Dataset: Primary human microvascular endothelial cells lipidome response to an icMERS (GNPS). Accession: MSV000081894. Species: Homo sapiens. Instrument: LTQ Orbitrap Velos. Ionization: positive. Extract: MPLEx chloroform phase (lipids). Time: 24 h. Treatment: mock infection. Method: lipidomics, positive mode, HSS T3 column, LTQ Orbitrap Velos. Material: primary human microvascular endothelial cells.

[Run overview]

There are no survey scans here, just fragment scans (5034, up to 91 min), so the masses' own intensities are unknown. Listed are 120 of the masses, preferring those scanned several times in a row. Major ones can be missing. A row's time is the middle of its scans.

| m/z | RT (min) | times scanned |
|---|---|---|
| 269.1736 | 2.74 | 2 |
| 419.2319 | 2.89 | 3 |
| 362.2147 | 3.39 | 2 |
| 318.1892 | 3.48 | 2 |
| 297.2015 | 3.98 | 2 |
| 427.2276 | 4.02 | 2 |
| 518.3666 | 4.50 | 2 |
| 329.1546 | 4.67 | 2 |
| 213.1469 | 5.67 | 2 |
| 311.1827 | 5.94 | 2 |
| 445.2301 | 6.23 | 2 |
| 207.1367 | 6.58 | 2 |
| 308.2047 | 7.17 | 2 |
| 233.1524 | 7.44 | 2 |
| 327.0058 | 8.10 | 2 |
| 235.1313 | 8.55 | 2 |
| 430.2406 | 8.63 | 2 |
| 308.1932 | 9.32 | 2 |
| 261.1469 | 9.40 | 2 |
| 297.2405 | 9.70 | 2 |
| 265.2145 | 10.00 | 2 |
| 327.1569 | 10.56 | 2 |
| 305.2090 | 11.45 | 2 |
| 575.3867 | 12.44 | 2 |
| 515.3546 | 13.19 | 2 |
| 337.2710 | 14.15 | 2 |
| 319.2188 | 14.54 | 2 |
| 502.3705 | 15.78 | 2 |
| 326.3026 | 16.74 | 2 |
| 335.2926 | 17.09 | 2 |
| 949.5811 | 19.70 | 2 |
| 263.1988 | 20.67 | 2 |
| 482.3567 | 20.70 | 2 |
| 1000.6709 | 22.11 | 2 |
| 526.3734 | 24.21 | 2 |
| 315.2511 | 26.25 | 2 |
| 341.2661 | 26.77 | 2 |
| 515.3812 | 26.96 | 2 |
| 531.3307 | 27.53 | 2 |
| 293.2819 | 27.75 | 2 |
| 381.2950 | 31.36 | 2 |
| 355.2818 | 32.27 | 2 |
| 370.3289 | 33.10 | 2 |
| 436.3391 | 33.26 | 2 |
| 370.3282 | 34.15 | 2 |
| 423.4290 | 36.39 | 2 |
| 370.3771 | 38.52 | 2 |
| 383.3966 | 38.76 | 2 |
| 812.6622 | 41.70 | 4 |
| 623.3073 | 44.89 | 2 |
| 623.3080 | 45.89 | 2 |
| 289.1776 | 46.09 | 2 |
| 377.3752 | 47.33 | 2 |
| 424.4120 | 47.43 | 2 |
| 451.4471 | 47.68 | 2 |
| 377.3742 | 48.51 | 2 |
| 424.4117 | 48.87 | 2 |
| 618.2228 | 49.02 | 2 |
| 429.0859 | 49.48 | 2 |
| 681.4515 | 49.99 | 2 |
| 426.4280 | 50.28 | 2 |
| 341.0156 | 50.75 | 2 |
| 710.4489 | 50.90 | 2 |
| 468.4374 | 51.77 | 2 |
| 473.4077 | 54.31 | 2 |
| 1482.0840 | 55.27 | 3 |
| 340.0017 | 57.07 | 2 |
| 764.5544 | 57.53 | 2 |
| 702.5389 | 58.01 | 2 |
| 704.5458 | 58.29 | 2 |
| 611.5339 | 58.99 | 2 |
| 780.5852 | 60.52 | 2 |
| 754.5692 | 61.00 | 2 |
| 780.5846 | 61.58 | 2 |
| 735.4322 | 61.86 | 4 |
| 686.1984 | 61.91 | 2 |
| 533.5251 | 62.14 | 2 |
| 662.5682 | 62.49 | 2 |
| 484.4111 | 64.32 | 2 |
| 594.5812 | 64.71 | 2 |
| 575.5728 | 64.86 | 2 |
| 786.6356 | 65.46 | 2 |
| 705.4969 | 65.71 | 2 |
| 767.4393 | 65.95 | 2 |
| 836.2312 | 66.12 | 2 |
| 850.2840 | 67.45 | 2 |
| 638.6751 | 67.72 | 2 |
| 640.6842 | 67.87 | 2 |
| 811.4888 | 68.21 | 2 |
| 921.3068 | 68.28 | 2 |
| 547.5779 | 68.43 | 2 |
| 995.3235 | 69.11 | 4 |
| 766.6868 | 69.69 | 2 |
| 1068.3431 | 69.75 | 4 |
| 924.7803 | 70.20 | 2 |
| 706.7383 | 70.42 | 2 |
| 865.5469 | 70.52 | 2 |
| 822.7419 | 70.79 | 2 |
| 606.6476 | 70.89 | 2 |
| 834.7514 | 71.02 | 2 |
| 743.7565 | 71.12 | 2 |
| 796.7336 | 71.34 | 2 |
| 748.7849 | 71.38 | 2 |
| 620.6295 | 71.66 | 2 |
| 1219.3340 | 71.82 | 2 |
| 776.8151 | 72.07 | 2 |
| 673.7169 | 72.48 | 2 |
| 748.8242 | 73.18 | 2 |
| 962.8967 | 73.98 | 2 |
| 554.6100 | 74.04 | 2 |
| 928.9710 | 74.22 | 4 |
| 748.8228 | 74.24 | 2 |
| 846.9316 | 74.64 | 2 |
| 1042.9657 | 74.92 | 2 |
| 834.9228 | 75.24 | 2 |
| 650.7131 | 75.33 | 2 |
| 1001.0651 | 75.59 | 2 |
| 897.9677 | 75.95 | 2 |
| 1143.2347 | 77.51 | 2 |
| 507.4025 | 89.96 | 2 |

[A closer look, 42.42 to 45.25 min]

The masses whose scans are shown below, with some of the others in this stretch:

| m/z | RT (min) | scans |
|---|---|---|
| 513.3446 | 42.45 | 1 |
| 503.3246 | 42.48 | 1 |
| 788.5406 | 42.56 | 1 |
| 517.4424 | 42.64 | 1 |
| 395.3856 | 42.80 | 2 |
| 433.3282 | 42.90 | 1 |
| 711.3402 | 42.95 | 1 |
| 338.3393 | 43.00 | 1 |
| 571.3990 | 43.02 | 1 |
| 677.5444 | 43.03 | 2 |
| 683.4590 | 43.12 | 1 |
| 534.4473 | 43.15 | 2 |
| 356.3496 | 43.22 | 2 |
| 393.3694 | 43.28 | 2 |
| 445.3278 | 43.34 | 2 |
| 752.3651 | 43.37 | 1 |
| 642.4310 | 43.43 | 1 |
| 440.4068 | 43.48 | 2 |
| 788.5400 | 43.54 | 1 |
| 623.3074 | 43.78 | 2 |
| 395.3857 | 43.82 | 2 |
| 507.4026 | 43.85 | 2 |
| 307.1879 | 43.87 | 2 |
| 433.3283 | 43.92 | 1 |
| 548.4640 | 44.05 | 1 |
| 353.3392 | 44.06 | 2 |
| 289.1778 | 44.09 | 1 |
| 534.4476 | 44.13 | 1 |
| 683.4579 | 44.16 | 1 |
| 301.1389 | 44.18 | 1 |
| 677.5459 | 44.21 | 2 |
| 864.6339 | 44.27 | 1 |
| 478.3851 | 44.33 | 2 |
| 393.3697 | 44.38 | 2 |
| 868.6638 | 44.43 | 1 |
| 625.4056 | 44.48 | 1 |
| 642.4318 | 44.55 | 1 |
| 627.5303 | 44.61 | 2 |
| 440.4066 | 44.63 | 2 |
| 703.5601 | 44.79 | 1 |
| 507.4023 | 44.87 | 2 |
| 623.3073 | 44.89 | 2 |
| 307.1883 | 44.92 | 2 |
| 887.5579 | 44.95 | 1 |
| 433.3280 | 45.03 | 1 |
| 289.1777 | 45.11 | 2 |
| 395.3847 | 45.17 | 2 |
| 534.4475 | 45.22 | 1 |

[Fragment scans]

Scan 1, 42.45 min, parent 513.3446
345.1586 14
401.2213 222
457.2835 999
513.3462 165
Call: Tentative composition C32H50O3P+. (p = 0.72).
Candidates for C32H49O3P [M+H]+, with the chance of each: CC(C)COp1oc2c(C(C)(C)C)cc(C(C)(C)C)cc2c2cc(C(C)(C)C)cc(C(C)(C)C)c2o1, p=12%; CCCCOp1oc2c(C(C)(C)C)cc(C(C)(C)C)cc2c2cc(C(C)(C)C)cc(C(C)(C)C)c2o1 (in silico), p=8%; CC(C)COp1oc2c(CC(C)C)cc(CC(C)C)cc2c2cc(CC(C)C)cc(CC(C)C)c2o1, p=4%; none of these, p=76%

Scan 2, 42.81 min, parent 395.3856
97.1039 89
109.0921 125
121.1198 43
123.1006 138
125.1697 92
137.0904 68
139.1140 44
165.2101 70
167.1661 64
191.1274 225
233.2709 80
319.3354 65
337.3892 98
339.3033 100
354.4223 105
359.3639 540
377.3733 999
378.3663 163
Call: Tentative composition C26H51O2+.

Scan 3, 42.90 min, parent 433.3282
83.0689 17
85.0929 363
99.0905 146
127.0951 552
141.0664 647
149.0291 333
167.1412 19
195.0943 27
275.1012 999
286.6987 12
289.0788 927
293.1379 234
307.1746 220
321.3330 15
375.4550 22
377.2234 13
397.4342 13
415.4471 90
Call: Tentative composition C27H45O4+. This scan alone may not settle the call. Much of the strong signal is not assigned to this ion.

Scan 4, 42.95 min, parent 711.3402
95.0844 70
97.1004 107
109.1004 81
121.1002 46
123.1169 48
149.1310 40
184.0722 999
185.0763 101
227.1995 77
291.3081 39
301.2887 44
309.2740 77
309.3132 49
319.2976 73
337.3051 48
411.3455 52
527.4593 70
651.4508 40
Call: By mass alone: 109.1004 C8H13+, 97.1004 C7H13+, 95.0844 C7H11+.

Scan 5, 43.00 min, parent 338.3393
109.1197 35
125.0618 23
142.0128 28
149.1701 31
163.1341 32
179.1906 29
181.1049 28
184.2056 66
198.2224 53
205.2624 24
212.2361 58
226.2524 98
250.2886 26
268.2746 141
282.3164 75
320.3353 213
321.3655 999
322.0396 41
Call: Tentative composition C22H44NO+. Another ion of the same compound would help confirm this.

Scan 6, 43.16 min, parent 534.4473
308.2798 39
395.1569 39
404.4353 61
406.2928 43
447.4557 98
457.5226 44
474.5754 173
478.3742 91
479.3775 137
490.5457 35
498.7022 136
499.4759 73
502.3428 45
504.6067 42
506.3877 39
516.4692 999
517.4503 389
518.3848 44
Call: Tentative composition C33H60NO4+. This scan alone may not settle the call.

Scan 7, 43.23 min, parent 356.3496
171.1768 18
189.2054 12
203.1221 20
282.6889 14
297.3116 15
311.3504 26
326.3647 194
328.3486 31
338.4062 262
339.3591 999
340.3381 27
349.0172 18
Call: The ion is C22H46NO2+.

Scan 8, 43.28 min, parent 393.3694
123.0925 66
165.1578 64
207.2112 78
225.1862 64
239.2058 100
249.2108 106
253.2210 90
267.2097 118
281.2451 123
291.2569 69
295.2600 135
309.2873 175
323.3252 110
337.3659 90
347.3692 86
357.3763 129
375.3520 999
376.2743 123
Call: Tentative composition C26H49O2+. This scan alone may not settle the call. Much of the strong signal is not assigned to this ion.

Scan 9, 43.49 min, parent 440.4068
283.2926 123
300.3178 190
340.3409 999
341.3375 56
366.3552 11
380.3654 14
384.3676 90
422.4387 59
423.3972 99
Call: The ion is C27H54NO3+. This scan alone may not settle the call. Much of the strong signal is not assigned to this ion.

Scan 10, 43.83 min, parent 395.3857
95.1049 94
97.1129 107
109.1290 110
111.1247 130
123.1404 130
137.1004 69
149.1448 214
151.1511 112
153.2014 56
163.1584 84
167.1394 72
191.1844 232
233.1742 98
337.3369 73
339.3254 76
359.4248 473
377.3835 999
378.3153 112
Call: The ion is C26H51O2+. This scan alone may not settle the call. Much of the strong signal is not assigned to this ion.

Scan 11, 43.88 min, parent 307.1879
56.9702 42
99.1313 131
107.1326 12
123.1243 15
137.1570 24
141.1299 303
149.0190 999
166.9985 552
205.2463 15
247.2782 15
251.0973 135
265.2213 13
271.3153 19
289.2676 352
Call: The ion is C18H27O4+. This scan alone may not settle the call. Much of the strong signal is not assigned to this ion.

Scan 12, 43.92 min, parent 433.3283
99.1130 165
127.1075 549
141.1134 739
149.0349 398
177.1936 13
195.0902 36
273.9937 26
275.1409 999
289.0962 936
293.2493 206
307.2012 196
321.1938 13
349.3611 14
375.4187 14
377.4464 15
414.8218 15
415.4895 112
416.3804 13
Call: Tentative composition C27H45O4+. This scan alone may not settle the call. Much of the strong signal is not assigned to this ion.

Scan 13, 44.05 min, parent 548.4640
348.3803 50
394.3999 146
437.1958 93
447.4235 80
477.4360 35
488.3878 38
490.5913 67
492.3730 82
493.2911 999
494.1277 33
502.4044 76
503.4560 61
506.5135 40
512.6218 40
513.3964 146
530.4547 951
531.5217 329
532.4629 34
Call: Tentative composition C34H62NO4+.

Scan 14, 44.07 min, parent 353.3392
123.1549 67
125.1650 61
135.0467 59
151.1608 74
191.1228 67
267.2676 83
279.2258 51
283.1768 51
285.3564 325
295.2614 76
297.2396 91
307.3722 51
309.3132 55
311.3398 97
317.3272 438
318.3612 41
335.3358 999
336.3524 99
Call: The ion is C23H45O2+. This scan alone may not settle the call.

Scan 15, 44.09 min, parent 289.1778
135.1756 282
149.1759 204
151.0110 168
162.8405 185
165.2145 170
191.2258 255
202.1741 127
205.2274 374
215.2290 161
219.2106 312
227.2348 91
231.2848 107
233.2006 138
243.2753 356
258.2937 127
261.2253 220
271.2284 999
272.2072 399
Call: Tentative composition C18H25O3+. This scan alone may not settle the call. Much of the strong signal is not assigned to this ion.

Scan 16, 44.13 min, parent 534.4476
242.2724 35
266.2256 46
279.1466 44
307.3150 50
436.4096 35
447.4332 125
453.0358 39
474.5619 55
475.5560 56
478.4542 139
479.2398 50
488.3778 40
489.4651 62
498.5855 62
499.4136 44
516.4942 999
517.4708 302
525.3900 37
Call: Tentative composition C33H60NO4+. This scan alone may not settle the call. Much of the strong signal is not assigned to this ion.

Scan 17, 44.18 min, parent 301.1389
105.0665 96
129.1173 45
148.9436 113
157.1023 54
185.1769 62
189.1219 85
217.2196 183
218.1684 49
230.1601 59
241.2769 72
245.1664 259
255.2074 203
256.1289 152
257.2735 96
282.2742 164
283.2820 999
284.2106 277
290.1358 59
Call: The ion is C16H22NaO4+. This scan alone may not settle the call.

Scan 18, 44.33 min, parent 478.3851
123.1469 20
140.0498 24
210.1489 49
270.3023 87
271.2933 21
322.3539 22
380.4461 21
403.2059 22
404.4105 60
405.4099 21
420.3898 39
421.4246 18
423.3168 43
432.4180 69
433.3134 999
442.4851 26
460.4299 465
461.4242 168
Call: Tentative composition C29H52NO4+. This scan alone may not settle the call. Much of the strong signal is not assigned to this ion.

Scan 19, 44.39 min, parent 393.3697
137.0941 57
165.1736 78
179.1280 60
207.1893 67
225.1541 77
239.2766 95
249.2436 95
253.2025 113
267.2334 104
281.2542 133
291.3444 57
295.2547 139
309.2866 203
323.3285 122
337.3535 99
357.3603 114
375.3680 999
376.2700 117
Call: The ion is C26H49O2+. This scan alone may not settle the call. Much of the strong signal is not assigned to this ion.

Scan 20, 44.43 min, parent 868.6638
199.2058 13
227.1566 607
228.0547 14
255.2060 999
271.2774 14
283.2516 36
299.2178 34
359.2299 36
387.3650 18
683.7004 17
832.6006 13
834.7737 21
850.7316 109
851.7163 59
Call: Tentative composition C46H94NO13+. This scan alone may not settle the call. Much of the strong signal is not assigned to this ion.

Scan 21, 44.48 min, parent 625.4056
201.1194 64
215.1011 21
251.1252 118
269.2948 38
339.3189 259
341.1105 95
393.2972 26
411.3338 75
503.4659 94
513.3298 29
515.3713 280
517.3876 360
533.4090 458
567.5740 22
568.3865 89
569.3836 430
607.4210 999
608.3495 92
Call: Tentative composition C38H57O7+. Another ion of the same compound would help confirm this. Much of the strong signal is not assigned to this ion.

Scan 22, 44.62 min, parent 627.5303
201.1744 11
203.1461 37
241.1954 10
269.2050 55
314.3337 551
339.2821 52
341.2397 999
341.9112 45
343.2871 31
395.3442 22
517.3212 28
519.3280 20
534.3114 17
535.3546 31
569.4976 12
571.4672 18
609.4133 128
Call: The ion is C41H71O4+. This scan alone may not settle the call. Much of the strong signal is not assigned to this ion.

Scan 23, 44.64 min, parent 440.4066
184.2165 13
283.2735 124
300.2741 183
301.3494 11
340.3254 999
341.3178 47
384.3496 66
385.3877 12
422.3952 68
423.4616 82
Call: The ion is C27H54NO3+. This scan alone may not settle the call. Much of the strong signal is not assigned to this ion.

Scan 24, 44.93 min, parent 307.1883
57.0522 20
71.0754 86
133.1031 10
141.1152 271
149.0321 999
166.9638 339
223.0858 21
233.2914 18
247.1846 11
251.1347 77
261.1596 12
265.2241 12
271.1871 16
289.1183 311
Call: The ion is C18H27O4+. This scan alone may not settle the call. Much of the strong signal is not assigned to this ion.

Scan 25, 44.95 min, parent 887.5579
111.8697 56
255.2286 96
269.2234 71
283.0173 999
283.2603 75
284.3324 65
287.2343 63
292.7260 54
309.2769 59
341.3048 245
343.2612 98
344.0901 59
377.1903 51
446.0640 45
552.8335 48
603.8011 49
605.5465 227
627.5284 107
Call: Tentative composition C47H84O13P+. This scan alone may not settle the call.

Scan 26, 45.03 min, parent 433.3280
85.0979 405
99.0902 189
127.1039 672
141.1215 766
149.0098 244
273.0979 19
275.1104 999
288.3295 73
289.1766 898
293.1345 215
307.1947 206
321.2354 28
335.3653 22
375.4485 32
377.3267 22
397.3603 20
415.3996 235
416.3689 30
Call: Tentative composition C27H45O4+. Much of the strong signal is not assigned to this ion.

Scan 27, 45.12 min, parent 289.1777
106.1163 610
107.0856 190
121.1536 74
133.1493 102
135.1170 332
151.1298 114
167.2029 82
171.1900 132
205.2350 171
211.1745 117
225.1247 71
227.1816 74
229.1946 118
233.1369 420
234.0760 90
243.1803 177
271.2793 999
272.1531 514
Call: Tentative composition C18H25O3+. This scan alone may not settle the call. Much of the strong signal is not assigned to this ion.

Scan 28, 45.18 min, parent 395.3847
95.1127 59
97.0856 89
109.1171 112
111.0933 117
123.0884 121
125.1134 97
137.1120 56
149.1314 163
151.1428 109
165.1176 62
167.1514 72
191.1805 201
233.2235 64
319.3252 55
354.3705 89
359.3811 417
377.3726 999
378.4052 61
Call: The ion is C26H51O2+. This scan alone may not settle the call.

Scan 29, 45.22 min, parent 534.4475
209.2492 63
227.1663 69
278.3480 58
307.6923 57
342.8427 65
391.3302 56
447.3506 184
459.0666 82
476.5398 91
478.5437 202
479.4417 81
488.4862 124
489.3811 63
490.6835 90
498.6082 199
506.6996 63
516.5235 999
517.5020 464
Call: Tentative composition C33H60NO4+. This scan alone may not settle the call. Much of the strong signal is not assigned to this ion.

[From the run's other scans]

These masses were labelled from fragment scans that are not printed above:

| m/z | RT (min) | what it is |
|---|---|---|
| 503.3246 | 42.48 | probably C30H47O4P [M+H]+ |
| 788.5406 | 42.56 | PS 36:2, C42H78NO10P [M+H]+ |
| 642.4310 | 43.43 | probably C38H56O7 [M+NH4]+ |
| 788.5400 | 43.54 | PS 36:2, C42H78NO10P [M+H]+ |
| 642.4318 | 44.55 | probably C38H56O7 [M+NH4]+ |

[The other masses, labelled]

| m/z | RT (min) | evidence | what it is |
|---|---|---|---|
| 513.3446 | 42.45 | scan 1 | tentatively C32H50O3P+ |
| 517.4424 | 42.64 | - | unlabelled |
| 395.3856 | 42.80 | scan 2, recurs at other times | tentatively C26H51O2+ (perhaps background, or a peak's tail) |
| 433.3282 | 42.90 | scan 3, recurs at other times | tentatively C27H45O4+ (the spectrum may be mixed) (perhaps background, or a peak's tail) |
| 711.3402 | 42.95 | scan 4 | unlabelled |
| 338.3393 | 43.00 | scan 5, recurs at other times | tentatively C22H44NO+ (perhaps background, or a peak's tail) |
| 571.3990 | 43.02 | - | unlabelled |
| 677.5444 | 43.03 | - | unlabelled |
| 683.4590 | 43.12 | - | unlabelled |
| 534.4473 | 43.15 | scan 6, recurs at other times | tentatively C33H60NO4+ (perhaps background, or a peak's tail) |
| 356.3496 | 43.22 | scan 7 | probably C22H46NO2+ |
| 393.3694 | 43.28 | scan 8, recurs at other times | tentatively C26H49O2+ (the spectrum may be mixed) (perhaps background, or a peak's tail) |
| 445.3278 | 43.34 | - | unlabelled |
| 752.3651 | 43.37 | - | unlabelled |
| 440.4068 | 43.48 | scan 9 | probably C27H54NO3+ (the spectrum may be mixed) |
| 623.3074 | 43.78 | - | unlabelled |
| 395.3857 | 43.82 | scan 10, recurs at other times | probably C26H51O2+ (the spectrum may be mixed) (perhaps background, or a peak's tail) |
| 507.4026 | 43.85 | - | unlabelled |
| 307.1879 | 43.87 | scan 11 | probably C18H27O4+ (the spectrum may be mixed) |
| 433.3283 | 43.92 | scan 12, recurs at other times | tentatively C27H45O4+ (the spectrum may be mixed) (perhaps background, or a peak's tail) |
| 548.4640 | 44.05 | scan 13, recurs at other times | tentatively C34H62NO4+ (perhaps background, or a peak's tail) |
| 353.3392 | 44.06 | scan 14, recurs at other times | probably C23H45O2+ (perhaps background, or a peak's tail) |
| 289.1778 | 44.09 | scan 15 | tentatively C18H25O3+ (the spectrum may be mixed) |
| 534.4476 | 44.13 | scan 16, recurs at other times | tentatively C33H60NO4+ (the spectrum may be mixed) (perhaps background, or a peak's tail) |
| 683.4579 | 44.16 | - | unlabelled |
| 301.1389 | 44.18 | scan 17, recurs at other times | probably C16H22NaO4+ (perhaps background, or a peak's tail) |
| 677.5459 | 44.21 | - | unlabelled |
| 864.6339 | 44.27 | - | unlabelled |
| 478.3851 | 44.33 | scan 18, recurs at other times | tentatively C29H52NO4+ (the spectrum may be mixed) (perhaps background, or a peak's tail) |
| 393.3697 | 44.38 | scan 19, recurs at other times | probably C26H49O2+ (the spectrum may be mixed) (perhaps background, or a peak's tail) |
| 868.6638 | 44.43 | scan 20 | tentatively C46H94NO13+ (the spectrum may be mixed) |
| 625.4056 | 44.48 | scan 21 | tentatively C38H57O7+ (the spectrum may be mixed) |
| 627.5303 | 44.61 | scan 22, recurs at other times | probably C41H71O4+ (the spectrum may be mixed) (perhaps background, or a peak's tail) |
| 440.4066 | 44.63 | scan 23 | probably C27H54NO3+ (the spectrum may be mixed) |
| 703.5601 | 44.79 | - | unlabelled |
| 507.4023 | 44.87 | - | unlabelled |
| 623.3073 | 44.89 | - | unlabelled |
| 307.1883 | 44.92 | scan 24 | probably C18H27O4+ (the spectrum may be mixed) |
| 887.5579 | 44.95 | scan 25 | tentatively C47H84O13P+ |
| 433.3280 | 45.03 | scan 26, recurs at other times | tentatively C27H45O4+ (the spectrum may be mixed) (perhaps background, or a peak's tail) |
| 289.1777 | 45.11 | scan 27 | tentatively C18H25O3+ (the spectrum may be mixed) |
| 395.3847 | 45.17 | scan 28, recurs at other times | probably C26H51O2+ (perhaps background, or a peak's tail) |
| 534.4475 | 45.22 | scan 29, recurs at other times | tentatively C33H60NO4+ (the spectrum may be mixed) (perhaps background, or a peak's tail) |